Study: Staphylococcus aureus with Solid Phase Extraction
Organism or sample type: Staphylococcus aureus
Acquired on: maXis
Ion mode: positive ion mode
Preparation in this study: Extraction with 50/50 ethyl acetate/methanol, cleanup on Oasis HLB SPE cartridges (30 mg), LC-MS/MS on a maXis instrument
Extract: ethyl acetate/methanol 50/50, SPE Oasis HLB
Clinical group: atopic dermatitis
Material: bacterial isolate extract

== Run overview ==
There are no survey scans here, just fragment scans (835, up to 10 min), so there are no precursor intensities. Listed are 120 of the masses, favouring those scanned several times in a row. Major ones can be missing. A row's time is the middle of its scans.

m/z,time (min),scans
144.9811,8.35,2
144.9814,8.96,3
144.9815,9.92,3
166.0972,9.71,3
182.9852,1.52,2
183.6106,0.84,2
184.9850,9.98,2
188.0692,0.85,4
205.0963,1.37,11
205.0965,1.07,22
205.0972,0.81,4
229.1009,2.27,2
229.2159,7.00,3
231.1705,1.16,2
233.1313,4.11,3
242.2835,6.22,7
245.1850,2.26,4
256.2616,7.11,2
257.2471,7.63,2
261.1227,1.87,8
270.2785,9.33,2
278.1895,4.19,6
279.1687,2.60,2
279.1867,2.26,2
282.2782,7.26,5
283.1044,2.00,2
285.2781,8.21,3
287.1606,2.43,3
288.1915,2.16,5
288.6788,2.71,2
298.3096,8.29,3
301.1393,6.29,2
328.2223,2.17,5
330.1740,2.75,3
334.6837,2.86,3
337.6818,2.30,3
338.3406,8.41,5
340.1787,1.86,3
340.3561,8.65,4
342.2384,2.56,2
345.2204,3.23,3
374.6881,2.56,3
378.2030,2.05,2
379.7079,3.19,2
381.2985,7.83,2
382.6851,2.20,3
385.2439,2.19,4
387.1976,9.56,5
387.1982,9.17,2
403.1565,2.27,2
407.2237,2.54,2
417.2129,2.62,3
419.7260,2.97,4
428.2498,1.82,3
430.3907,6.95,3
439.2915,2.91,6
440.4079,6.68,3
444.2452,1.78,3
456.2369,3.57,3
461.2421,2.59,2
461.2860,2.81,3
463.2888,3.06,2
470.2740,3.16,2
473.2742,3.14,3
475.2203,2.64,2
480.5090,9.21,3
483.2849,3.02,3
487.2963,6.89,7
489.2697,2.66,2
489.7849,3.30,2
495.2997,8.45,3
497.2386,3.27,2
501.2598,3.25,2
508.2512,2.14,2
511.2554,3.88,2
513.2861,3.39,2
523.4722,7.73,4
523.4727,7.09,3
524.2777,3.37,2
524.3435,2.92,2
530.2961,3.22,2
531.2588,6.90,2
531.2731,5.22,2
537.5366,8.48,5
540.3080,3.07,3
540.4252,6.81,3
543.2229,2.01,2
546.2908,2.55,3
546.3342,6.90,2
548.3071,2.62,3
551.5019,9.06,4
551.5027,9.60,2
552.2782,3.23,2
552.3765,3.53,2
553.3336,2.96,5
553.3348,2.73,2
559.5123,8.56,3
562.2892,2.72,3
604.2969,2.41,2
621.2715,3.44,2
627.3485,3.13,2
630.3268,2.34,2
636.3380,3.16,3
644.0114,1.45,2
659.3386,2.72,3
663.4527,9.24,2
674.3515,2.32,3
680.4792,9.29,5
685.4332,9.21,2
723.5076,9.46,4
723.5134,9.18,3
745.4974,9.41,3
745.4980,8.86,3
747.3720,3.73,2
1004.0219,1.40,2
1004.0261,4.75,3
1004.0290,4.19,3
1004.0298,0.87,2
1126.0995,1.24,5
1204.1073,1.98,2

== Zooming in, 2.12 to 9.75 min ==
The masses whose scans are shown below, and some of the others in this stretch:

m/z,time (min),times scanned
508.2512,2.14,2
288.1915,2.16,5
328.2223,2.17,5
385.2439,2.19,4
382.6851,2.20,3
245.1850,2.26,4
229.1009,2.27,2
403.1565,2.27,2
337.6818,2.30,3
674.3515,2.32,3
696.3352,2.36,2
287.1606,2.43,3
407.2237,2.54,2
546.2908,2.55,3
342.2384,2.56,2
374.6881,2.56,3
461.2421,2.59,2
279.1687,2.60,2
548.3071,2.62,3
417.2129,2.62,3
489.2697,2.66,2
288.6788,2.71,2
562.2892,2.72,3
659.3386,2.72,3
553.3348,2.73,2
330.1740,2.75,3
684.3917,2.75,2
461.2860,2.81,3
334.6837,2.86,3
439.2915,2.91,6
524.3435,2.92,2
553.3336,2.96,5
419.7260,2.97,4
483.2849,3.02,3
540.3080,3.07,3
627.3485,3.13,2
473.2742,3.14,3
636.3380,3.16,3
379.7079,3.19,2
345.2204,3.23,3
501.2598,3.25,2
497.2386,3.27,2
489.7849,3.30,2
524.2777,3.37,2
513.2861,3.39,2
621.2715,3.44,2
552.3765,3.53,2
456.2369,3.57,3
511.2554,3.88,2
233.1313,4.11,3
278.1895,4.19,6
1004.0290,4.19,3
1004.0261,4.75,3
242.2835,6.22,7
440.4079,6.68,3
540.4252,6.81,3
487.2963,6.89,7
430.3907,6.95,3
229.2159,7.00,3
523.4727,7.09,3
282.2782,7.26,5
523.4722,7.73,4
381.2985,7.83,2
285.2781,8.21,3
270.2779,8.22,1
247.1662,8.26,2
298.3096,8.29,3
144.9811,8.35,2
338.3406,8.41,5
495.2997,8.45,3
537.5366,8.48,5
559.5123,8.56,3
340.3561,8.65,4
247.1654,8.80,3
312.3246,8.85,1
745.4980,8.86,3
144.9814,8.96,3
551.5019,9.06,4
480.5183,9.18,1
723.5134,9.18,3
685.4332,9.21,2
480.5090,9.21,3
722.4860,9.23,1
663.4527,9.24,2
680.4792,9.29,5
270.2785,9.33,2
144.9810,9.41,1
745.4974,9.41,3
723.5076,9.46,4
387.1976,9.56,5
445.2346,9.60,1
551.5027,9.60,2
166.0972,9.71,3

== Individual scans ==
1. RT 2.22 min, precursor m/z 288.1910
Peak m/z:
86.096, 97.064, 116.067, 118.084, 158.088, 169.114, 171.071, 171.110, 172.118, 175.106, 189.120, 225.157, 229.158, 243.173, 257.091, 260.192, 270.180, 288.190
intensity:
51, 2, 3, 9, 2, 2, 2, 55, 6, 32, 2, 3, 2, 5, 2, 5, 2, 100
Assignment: Ion C13H26N3O4+, likely [M+H]+ of C13H25N3O4; structure open.
Assigned peaks:
- m/z 86.096 C5H12N+
- m/z 118.084 C5H12NO2+ loss of C8H14N2O2
- m/z 171.110 C8H15N2O2+ loss of C5H11NO2
- m/z 175.106 C7H15N2O3+ loss of C6H11NO
- m/z 225.157 C12H21N2O2+ loss of CH5NO2
- m/z 288.190 C13H26N3O4+ (precursor)
Possible structures for C13H25N3O4 [M+H]+ (probability):
- Leu-Gly-Val, CC(C)CC(N)C(=O)NCC(=O)NC(C(=O)O)C(C)C 0.27
- Ile-Gly-Val, CCC(C)C(N)C(=O)NCC(=O)NC(C(=O)O)C(C)C 0.17
- not listed 0.56

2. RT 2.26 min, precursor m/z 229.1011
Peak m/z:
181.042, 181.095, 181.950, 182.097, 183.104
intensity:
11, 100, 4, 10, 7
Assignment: Ion C10H17N2O2S+, likely [M+H]+ of C10H16N2O2S; structure open.
Assigned peaks:
- m/z 181.042 C8H9N2OS+
- m/z 181.095 C9H13N2O2+ loss of CH4S
Possible structures for C10H16N2O2S [M+H]+ (probability):
- cyclo(methionylpropyl), CSCCC1NC(=O)C2CCCN2C1=O 0.29
- not listed 0.71

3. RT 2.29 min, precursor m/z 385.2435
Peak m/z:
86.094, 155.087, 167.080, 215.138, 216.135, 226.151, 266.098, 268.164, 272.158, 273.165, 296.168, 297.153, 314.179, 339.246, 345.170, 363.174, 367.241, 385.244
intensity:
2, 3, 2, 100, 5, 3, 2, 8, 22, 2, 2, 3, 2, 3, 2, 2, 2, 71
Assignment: Ion C18H33N4O5+, likely [M+H]+ of C18H32N4O5; structure open.
Assigned peaks:
- m/z 215.138 C10H19N2O3+ loss of C8H14N2O2
- m/z 268.164 C13H22N3O3+ loss of C5H11NO2
- m/z 272.158 C12H22N3O4+ loss of C6H11NO
- m/z 385.244 C18H33N4O5+ (precursor)
Possible structures for C18H32N4O5 [M+H]+ (probability):
- CCC(C)C(N)C(=O)NCC(=O)N1CCCC1C(=O)NC(C(=O)O)C(C)C (in silico) 0.07
- CC(C)CC(N)C(=O)NCC(=O)N1CCCC1C(=O)NC(C(=O)O)C(C)C (in silico) 0.06
- not listed 0.87

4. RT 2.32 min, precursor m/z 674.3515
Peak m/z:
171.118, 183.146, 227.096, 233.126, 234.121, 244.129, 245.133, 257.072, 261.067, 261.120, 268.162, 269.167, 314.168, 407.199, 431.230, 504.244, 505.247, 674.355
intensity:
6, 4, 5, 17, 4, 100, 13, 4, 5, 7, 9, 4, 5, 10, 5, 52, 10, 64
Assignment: Ion C32H48N7O9+, likely [M+H]+ of C32H47N7O9; structure open.
Assigned peaks:
- m/z 227.096 C5H15N4O6+
- m/z 674.355 C32H48N7O9+ (precursor)
Possible structures for C32H47N7O9 [M+H]+ (probability):
- CC(N)C(=O)NC(C(=O)N1CCCC1C(=O)NC(Cc1ccc(O)cc1)C(=O)N1CCCC1C(=O)NC(CCC(N)=O)C(=O)O)C(C)C 0.51
- not listed 0.49

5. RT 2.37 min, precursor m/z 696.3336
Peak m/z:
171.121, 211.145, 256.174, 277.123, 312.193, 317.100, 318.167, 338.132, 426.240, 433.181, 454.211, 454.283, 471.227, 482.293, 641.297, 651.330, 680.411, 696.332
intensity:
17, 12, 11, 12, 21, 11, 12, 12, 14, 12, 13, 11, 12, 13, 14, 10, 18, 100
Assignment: Appears at about the same time as scan 4, and the two masses fit one molecule, C32H47N7O9, as [M+H]+ there and [M+Na]+ here. So this ion is probably C32H47N7NaO9+.
Assigned peaks:
- m/z 171.121 C5H16N4NaO+
- m/z 641.297 C31H41N6O9+
- m/z 696.332 C32H47N7NaO9+ (precursor)

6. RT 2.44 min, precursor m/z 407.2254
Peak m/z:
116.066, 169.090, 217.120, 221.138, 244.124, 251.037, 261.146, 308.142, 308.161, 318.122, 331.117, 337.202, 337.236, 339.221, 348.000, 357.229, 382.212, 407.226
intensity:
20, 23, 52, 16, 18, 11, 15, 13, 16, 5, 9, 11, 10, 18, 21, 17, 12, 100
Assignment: Ion C18H32N4NaO5+, likely [M+Na]+ of C18H32N4O5; structure open. Likely class: Polypeptides. Another ion of the same compound would help confirm this.
Assigned peaks:
- m/z 244.124 C8H19N3NaO4+ loss of C10H13NO
- m/z 251.037 C7H8N4NaO5+ loss of C11H24
- m/z 308.161 C15H22N3O4+
- m/z 339.221 C16H32N2NaO4+ loss of C2N2O
- m/z 407.226 C18H32N4NaO5+ (precursor)

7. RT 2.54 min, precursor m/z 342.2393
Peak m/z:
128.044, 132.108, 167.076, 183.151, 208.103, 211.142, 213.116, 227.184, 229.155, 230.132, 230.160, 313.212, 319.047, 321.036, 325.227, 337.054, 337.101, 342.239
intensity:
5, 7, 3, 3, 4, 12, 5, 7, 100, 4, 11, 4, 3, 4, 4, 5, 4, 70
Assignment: diprotin A, CCC(C)C(N)C(=O)N1CCCC1C(=O)NC(C(=O)O)C(C)CC or a close isomer (C17H31N3O4, [M+H]+).
Assigned peaks:
- m/z 128.044 C4H6N3O2+
- m/z 211.142 C11H19N2O2+ loss of C6H13NO2
- m/z 313.212 C16H29N2O4+ loss of CH3N
- m/z 342.239 C17H32N3O4+ (precursor)
Possible structures for C17H31N3O4 [M+H]+ (probability):
- diprotin A, CCC(C)C(N)C(=O)N1CCCC1C(=O)NC(C(=O)O)C(C)CC 0.39
- Ile-Pro-Leu, CCC(C)C(N)C(=O)N1CCCC1C(=O)NC(CC(C)C)C(=O)O 0.06
- Leu-Pro-Ile, CCC(C)C(NC(=O)C1CCCN1C(=O)C(N)CC(C)C)C(=O)O 0.05
- not listed 0.50

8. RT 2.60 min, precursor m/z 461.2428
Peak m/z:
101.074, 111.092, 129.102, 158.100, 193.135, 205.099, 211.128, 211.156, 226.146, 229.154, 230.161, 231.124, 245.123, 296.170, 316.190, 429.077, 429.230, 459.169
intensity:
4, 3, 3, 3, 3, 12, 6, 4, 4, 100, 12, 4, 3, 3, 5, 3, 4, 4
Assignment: Ion C20H37N4O6S+, likely [M+H]+ of C20H36N4O6S; structure open.
Assigned peaks:
- m/z 211.128 C7H19N2O5+
- m/z 229.154 C11H21N2O3+
Possible structures for C20H36N4O6S [M+H]+ (probability):
- CCC(C)C(NC(=O)C1CCCN1C(=O)C(CCSC)NC(=O)C(N)C(C)O)C(=O)O (in silico) 0.13
- CSCCC(NC(=O)C(N)C(C)O)C(=O)N1CCCC1C(=O)NC(CC(C)C)C(=O)O (in silico) 0.06
- not listed 0.81

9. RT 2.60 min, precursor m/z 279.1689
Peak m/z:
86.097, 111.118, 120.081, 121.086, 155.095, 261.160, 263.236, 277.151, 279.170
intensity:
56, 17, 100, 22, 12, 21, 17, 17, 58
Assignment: Composition C15H23N2O3+; not identified further.
Assigned peaks:
- m/z 86.097 C5H12N+ loss of C10H11NO3
- m/z 111.118 C8H15+ loss of C7H8N2O3
- m/z 120.081 C8H10N+ loss of C7H13NO3
- m/z 261.160 C15H21N2O2+ loss of H2O
- m/z 279.170 C15H23N2O3+ (precursor)

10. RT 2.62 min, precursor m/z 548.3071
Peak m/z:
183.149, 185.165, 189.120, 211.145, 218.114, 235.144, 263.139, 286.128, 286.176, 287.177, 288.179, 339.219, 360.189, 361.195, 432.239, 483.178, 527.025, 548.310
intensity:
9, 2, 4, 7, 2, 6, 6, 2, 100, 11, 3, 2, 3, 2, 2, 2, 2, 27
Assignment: Composition C27H42N5O7+; not identified further.
Assigned peaks:
- m/z 183.149 C10H19N2O+
- m/z 235.144 C13H19N2O2+
- m/z 548.310 C27H42N5O7+ (precursor)

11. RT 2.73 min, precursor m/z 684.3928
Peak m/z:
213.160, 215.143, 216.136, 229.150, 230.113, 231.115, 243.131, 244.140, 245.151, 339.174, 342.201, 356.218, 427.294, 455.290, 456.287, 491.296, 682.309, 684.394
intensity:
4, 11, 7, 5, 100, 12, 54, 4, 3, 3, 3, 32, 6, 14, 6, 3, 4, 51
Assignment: Ion C31H54N7O10+, likely [M+H]+ of C31H53N7O10; structure open.
Assigned peaks:
- m/z 215.143 C15H19O+
- m/z 244.140 C9H18N5O3+
- m/z 684.394 C31H54N7O10+ (precursor)

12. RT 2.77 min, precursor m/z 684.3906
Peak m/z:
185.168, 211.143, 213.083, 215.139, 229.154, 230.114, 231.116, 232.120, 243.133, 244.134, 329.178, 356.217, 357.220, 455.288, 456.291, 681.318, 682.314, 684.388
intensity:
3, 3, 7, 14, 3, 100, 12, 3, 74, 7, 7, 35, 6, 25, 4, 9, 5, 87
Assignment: Ion C31H54N7O10+, likely [M+H]+ of C31H53N7O10; structure open. Likely class: Carboxylic acids and derivatives.
Assigned peaks:
- m/z 213.083 C4H13N4O6+
- m/z 215.139 C10H19N2O3+
- m/z 684.388 C31H54N7O10+ (precursor)

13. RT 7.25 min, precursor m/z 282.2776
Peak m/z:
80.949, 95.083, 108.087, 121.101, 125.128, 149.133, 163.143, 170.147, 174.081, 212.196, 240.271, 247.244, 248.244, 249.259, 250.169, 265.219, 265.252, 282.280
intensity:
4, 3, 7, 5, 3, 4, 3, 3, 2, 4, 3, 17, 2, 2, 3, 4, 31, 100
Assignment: Composition C18H36NO+; not identified further.
Assigned peaks:
- m/z 121.101 C9H13+
- m/z 149.133 C11H17+
- m/z 247.244 C18H31+ loss of H2O + NH3
- m/z 265.252 C18H33O+ loss of NH3
- m/z 282.280 C18H36NO+ (precursor)

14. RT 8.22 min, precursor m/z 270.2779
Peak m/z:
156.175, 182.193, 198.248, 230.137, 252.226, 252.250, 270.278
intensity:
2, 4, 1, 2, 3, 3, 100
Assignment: Best ion formula, uncertain: C17H36NO+. This scan alone may not settle the call.

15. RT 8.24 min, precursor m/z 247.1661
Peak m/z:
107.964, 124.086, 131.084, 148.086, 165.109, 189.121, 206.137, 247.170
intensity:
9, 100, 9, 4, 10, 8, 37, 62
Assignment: The ion at 124.086 would be the monomer if this is a proton-bound dimer.

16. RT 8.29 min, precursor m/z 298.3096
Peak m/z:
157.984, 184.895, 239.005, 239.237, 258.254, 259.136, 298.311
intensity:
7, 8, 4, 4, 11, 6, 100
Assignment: Best ion formula, uncertain: C19H40NO+.

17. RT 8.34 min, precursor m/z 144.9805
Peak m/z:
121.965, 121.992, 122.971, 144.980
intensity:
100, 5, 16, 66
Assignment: Likely inorganic or metal-containing ion. This scan alone may not settle the call.

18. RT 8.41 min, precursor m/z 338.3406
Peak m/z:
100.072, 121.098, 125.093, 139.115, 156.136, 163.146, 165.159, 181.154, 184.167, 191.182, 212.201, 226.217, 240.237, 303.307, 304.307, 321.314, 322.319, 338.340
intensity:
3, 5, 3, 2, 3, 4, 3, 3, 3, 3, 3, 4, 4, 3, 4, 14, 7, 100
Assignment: Tentatively the lipid FA 22:1 amide (C22H43NO, [M+H]+).

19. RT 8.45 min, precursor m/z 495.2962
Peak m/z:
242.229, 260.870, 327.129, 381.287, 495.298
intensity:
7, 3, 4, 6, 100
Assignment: Composition C29H45NaO3P+; not identified further. Another ion of the same compound would help confirm this.

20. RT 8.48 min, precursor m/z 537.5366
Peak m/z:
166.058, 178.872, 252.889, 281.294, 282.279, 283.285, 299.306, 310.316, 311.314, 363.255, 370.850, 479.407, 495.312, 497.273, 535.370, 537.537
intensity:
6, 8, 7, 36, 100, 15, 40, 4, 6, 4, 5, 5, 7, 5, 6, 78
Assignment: [M+H]+ of C34H68N2O2; a weak lead is N-[2-(hexadecanoylamino)ethyl]hexadecanamide, CCCCCCCCCCCCCCCC(=O)NCCNC(=O)CCCCCCCCCCCCCCC or something close to it.
Assigned peaks:
- m/z 281.294 C18H37N2+
- m/z 282.279 C18H36NO+
- m/z 299.306 C18H39N2O+
- m/z 537.537 C34H69N2O2+ (precursor)

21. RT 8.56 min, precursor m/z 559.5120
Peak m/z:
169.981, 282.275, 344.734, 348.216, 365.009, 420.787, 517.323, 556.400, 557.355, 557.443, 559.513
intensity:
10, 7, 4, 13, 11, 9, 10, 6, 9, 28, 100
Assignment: Best ion formula, uncertain: C34H68N2NaO2+. Another ion of the same compound would help confirm this.

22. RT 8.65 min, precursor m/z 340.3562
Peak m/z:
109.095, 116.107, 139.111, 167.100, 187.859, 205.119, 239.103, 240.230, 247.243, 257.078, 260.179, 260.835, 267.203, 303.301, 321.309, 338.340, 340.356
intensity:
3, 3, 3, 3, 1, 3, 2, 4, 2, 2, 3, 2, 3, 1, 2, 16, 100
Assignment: Composition C22H46NO+; not identified further. This scan alone may not settle the call.

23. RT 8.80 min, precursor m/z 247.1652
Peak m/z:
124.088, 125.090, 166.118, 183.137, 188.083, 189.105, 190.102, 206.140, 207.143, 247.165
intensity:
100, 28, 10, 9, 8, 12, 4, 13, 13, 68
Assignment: Composition C12H19N6+; not identified further. This scan alone may not settle the call.
Assigned peaks:
- m/z 124.088 C6H10N3+ loss of C6H9N3
- m/z 206.140 C10H16N5+ loss of C2H3N
- m/z 247.165 C12H19N6+ (precursor)

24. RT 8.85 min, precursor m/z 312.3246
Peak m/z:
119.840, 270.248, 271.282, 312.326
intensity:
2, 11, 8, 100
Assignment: Best ion formula, uncertain: C20H42NO+. This scan alone may not settle the call.

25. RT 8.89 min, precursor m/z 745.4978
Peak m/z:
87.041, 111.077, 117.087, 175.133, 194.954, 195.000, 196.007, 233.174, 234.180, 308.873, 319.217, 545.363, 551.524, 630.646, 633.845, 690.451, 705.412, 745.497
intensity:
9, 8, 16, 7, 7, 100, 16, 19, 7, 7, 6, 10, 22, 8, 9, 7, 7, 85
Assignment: Best ion formula, uncertain: C38H75NaO10P+.
Assigned peaks:
- m/z 111.077 C5H12NaO+
- m/z 175.133 C9H19O3+
- m/z 233.174 C12H25O4+
- m/z 745.497 C38H75NaO10P+ (precursor)

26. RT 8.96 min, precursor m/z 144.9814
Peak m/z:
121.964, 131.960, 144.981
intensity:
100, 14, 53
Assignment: Likely inorganic or metal-containing ion.

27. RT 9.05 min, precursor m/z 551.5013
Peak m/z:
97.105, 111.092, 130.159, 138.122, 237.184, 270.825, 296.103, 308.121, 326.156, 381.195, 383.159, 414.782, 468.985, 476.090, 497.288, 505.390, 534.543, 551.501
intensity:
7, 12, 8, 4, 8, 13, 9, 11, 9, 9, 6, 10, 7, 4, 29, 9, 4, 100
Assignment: Best ion formula, uncertain: C35H67O4+. This scan alone may not settle the call.

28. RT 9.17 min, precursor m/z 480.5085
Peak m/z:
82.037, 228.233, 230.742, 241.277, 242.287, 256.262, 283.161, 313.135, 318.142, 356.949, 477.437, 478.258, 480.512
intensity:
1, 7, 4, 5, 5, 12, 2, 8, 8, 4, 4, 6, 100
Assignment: Best ion formula, uncertain: C32H66NO+. This scan alone may not settle the call.

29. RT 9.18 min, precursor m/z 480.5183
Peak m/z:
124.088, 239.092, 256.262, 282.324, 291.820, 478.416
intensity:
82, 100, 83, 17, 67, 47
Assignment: Best ion formula, uncertain: C32H66NO+. This scan alone may not settle the call.

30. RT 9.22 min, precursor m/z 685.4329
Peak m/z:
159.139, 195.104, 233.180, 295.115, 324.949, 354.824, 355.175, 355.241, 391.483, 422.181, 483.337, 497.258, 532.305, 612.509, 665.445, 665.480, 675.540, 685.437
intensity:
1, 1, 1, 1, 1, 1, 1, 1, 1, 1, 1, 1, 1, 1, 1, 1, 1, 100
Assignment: Composition C42H63NaO4P+; not identified further. Another ion of the same compound would help confirm this.

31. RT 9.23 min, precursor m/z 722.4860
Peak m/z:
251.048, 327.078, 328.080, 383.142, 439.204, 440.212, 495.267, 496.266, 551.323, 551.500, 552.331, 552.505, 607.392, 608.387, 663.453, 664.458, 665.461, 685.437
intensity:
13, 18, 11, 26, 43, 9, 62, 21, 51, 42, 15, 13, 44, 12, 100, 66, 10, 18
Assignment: Best ion formula, uncertain: C44H69NO5P+.
Assigned peaks:
- m/z 439.204 C26H32O4P+
- m/z 495.267 C30H40O4P+
- m/z 551.323 C34H48O4P+ loss of C10H21NO
- m/z 607.392 C38H56O4P+ loss of C6H13NO
- m/z 608.387 C37H55NO4P+ loss of C7H14O
- m/z 663.453 C42H64O4P+ loss of C2H5NO

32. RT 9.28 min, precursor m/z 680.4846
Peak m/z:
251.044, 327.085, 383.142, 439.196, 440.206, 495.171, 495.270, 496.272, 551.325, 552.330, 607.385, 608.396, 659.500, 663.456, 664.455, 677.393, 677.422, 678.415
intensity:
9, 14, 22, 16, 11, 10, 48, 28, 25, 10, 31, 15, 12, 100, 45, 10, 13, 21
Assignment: [M+NH4]+ of C42H63O4P; best candidate, uncertain: Tris(2,4-di-tert-butylphenyl)phosphate, CC(C)(C)c1ccc(OP(=O)(Oc2ccc(C(C)(C)C)cc2C(C)(C)C)Oc2ccc(C(C)(C)C)cc2C(C)(C)C)c(C(C)(C)C)c1. This scan alone may not settle the call.
Assigned peaks:
- m/z 251.044 C12H12O4P+
- m/z 383.142 C22H24O4P+
- m/z 551.325 C34H48O4P+ loss of C8H19N
- m/z 607.385 C38H56O4P+ loss of C4H11N
- m/z 663.456 C42H64O4P+ loss of NH3
Possible structures for C42H63O4P [M+NH4]+ (probability):
- Tris(2,4-di-tert-butylphenyl)phosphate, CC(C)(C)c1ccc(OP(=O)(Oc2ccc(C(C)(C)C)cc2C(C)(C)C)Oc2ccc(C(C)(C)C)cc2C(C)(C)C)c(C(C)(C)C)c1 0.65
- not listed 0.35

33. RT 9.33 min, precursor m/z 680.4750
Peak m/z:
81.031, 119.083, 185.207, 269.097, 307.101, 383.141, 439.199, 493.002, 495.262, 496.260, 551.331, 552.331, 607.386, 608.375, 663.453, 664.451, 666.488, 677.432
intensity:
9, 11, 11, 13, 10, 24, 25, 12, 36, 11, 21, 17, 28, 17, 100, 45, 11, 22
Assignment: Best ion formula, uncertain: C42H67NO4P+. This scan alone may not settle the call.
Assigned peaks:
- m/z 269.097 C20H13O+
- m/z 383.141 C22H24O4P+
- m/z 439.199 C26H32O4P+
- m/z 495.262 C30H40O4P+ loss of C12H27N
- m/z 496.260 C29H39NO4P+ loss of C13H28
- m/z 551.331 C34H48O4P+ loss of C8H19N
- m/z 607.386 C38H56O4P+ loss of C4H11N
- m/z 663.453 C42H64O4P+ loss of NH3
- m/z 664.451 C41H63NO4P+ loss of CH4

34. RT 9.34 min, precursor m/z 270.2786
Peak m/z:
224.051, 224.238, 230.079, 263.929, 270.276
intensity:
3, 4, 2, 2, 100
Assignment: Best ion formula, uncertain: C17H36NO+.

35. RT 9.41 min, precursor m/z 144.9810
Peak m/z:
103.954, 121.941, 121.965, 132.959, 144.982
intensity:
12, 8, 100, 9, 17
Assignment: Best ion formula, uncertain: C2H7ClO3P+. Some main peaks are unassigned, so the spectrum may be mixed.

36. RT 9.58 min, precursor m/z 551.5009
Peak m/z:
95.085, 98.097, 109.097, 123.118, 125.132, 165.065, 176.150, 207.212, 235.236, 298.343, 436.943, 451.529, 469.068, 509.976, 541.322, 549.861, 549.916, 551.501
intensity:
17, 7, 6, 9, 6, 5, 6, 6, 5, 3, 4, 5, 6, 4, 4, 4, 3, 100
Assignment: Best ion formula, uncertain: C35H67O4+. This scan alone may not settle the call.

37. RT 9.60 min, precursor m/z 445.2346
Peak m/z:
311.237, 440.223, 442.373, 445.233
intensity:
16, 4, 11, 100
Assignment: Best ion formula, uncertain: C24H38KO5+.

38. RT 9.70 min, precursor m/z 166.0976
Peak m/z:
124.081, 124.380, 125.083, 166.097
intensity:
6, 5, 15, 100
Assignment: Ion C8H12N3O+, likely [M+H]+ of C8H11N3O; structure open. This scan alone may not settle the call.
Possible structures for C8H11N3O [M+H]+ (probability):
- N-(4,6-dimethylpyrimidin-2-yl)acetamide, CC(=O)Nc1nc(C)cc(C)n1 0.31
- N-(2,4-diaminophenyl)acetamide, CC(=O)Nc1ccc(N)cc1N 0.04
- not listed 0.65

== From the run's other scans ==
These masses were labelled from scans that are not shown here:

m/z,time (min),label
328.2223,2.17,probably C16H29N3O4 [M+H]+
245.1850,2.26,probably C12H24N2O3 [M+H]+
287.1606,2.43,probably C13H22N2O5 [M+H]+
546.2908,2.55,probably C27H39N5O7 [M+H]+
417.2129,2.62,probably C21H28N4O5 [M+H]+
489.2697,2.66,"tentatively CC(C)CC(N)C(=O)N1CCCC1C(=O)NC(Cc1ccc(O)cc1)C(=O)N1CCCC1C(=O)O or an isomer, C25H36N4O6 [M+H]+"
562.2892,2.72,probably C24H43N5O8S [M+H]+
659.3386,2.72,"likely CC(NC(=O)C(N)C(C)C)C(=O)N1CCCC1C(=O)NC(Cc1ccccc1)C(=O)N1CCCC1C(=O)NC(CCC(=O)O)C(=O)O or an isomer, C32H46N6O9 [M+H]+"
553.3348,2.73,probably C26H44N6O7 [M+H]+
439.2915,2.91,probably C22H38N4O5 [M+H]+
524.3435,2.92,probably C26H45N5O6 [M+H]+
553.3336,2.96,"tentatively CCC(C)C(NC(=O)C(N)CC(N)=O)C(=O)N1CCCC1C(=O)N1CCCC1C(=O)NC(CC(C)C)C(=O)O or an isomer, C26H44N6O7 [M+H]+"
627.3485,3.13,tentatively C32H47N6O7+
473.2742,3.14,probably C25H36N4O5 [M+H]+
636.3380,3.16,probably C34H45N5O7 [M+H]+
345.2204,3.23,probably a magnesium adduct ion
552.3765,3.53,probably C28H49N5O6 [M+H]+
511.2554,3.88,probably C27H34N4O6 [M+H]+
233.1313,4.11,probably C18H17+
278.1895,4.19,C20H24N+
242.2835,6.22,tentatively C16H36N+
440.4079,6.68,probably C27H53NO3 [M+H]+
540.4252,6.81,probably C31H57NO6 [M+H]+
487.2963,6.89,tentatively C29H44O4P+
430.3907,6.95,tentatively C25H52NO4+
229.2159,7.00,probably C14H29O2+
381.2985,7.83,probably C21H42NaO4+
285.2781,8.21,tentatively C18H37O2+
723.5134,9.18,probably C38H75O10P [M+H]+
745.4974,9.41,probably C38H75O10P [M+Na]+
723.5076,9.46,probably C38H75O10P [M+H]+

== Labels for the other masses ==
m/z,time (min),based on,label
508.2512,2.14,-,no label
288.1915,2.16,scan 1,probably C13H25N3O4 [M+H]+
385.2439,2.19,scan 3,probably C18H32N4O5 [M+H]+
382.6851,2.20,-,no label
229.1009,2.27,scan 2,probably C10H16N2O2S [M+H]+
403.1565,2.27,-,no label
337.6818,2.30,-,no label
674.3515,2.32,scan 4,probably C32H47N7O9 [M+H]+
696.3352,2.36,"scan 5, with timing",probably [M+Na]+ of the molecule that gives 674.3515 (C32H47N7O9)
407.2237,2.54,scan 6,probably C18H32N4O5 [M+Na]+
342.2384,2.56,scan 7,"diprotin A or an isomer, C17H31N3O4 [M+H]+"
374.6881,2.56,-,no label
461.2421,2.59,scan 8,probably C20H36N4O6S [M+H]+
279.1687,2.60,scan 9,C15H23N2O3+
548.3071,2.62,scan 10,C27H42N5O7+
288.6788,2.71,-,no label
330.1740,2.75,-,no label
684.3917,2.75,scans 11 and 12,probably C31H53N7O10 [M+H]+
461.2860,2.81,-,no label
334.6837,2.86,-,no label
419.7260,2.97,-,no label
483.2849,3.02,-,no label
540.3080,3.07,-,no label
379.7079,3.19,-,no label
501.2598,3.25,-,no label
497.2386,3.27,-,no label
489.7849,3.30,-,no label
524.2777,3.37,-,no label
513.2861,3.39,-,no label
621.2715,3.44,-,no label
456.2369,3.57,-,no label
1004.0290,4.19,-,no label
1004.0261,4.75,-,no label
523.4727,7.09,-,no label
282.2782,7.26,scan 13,C18H36NO+
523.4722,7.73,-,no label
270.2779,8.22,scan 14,tentatively C17H36NO+
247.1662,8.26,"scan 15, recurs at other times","no label (perhaps background, or a peak's tail)"
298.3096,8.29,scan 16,tentatively C19H40NO+
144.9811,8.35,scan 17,probably an inorganic or metal-containing ion
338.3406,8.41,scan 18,"tentatively FA 22:1 amide, C22H43NO [M+H]+, usually a lab contaminant"
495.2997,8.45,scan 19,probably C29H45NaO3P+
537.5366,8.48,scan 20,"tentatively N-[2-(hexadecanoylamino)ethyl]hexadecanamide or an isomer, C34H68N2O2 [M+H]+, usually a lab contaminant"
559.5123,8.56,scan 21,tentatively C34H68N2NaO2+
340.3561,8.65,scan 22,probably C22H46NO+
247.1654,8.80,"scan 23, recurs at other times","probably C12H19N6+ (perhaps background, or a peak's tail)"
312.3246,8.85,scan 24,tentatively C20H42NO+
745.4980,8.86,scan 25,tentatively C38H75NaO10P+
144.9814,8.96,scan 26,probably an inorganic or metal-containing ion
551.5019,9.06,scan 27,tentatively C35H67O4+
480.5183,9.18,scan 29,tentatively C32H66NO+
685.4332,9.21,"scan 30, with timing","probably [M+Na]+ of the molecule that gives 680.4792 (tentatively Tris(2,4-di-tert-butylphenyl)phosphate), usually a lab contaminant"
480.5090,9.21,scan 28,tentatively C32H66NO+
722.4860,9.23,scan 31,tentatively C44H69NO5P+
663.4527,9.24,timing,"probably [M+H]+ of the molecule that gives 680.4792 (tentatively Tris(2,4-di-tert-butylphenyl)phosphate), usually a lab contaminant"
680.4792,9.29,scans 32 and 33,"tentatively Tris(2,4-di-tert-butylphenyl)phosphate, C42H63O4P [M+NH4]+, usually a lab contaminant"
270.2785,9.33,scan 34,tentatively C17H36NO+
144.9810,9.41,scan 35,tentatively C2H7ClO3P+ (the spectrum may be mixed)
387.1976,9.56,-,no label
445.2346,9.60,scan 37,tentatively C24H38KO5+
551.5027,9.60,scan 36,tentatively C35H67O4+
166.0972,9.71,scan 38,probably C8H11N3O [M+H]+

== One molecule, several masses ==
- At 2.32 min, 2 masses probably come from one molecule, C32H47N7O9: 674.3515 [M+H]+ and 696.3352 [M+Na]+.
- At 9.29 min, 3 masses probably come from one molecule, tentatively Tris(2,4-di-tert-butylphenyl)phosphate (C42H63O4P), usually a lab contaminant: 680.4792 [M+NH4]+, 663.4527 [M+H]+ and 685.4332 [M+Na]+.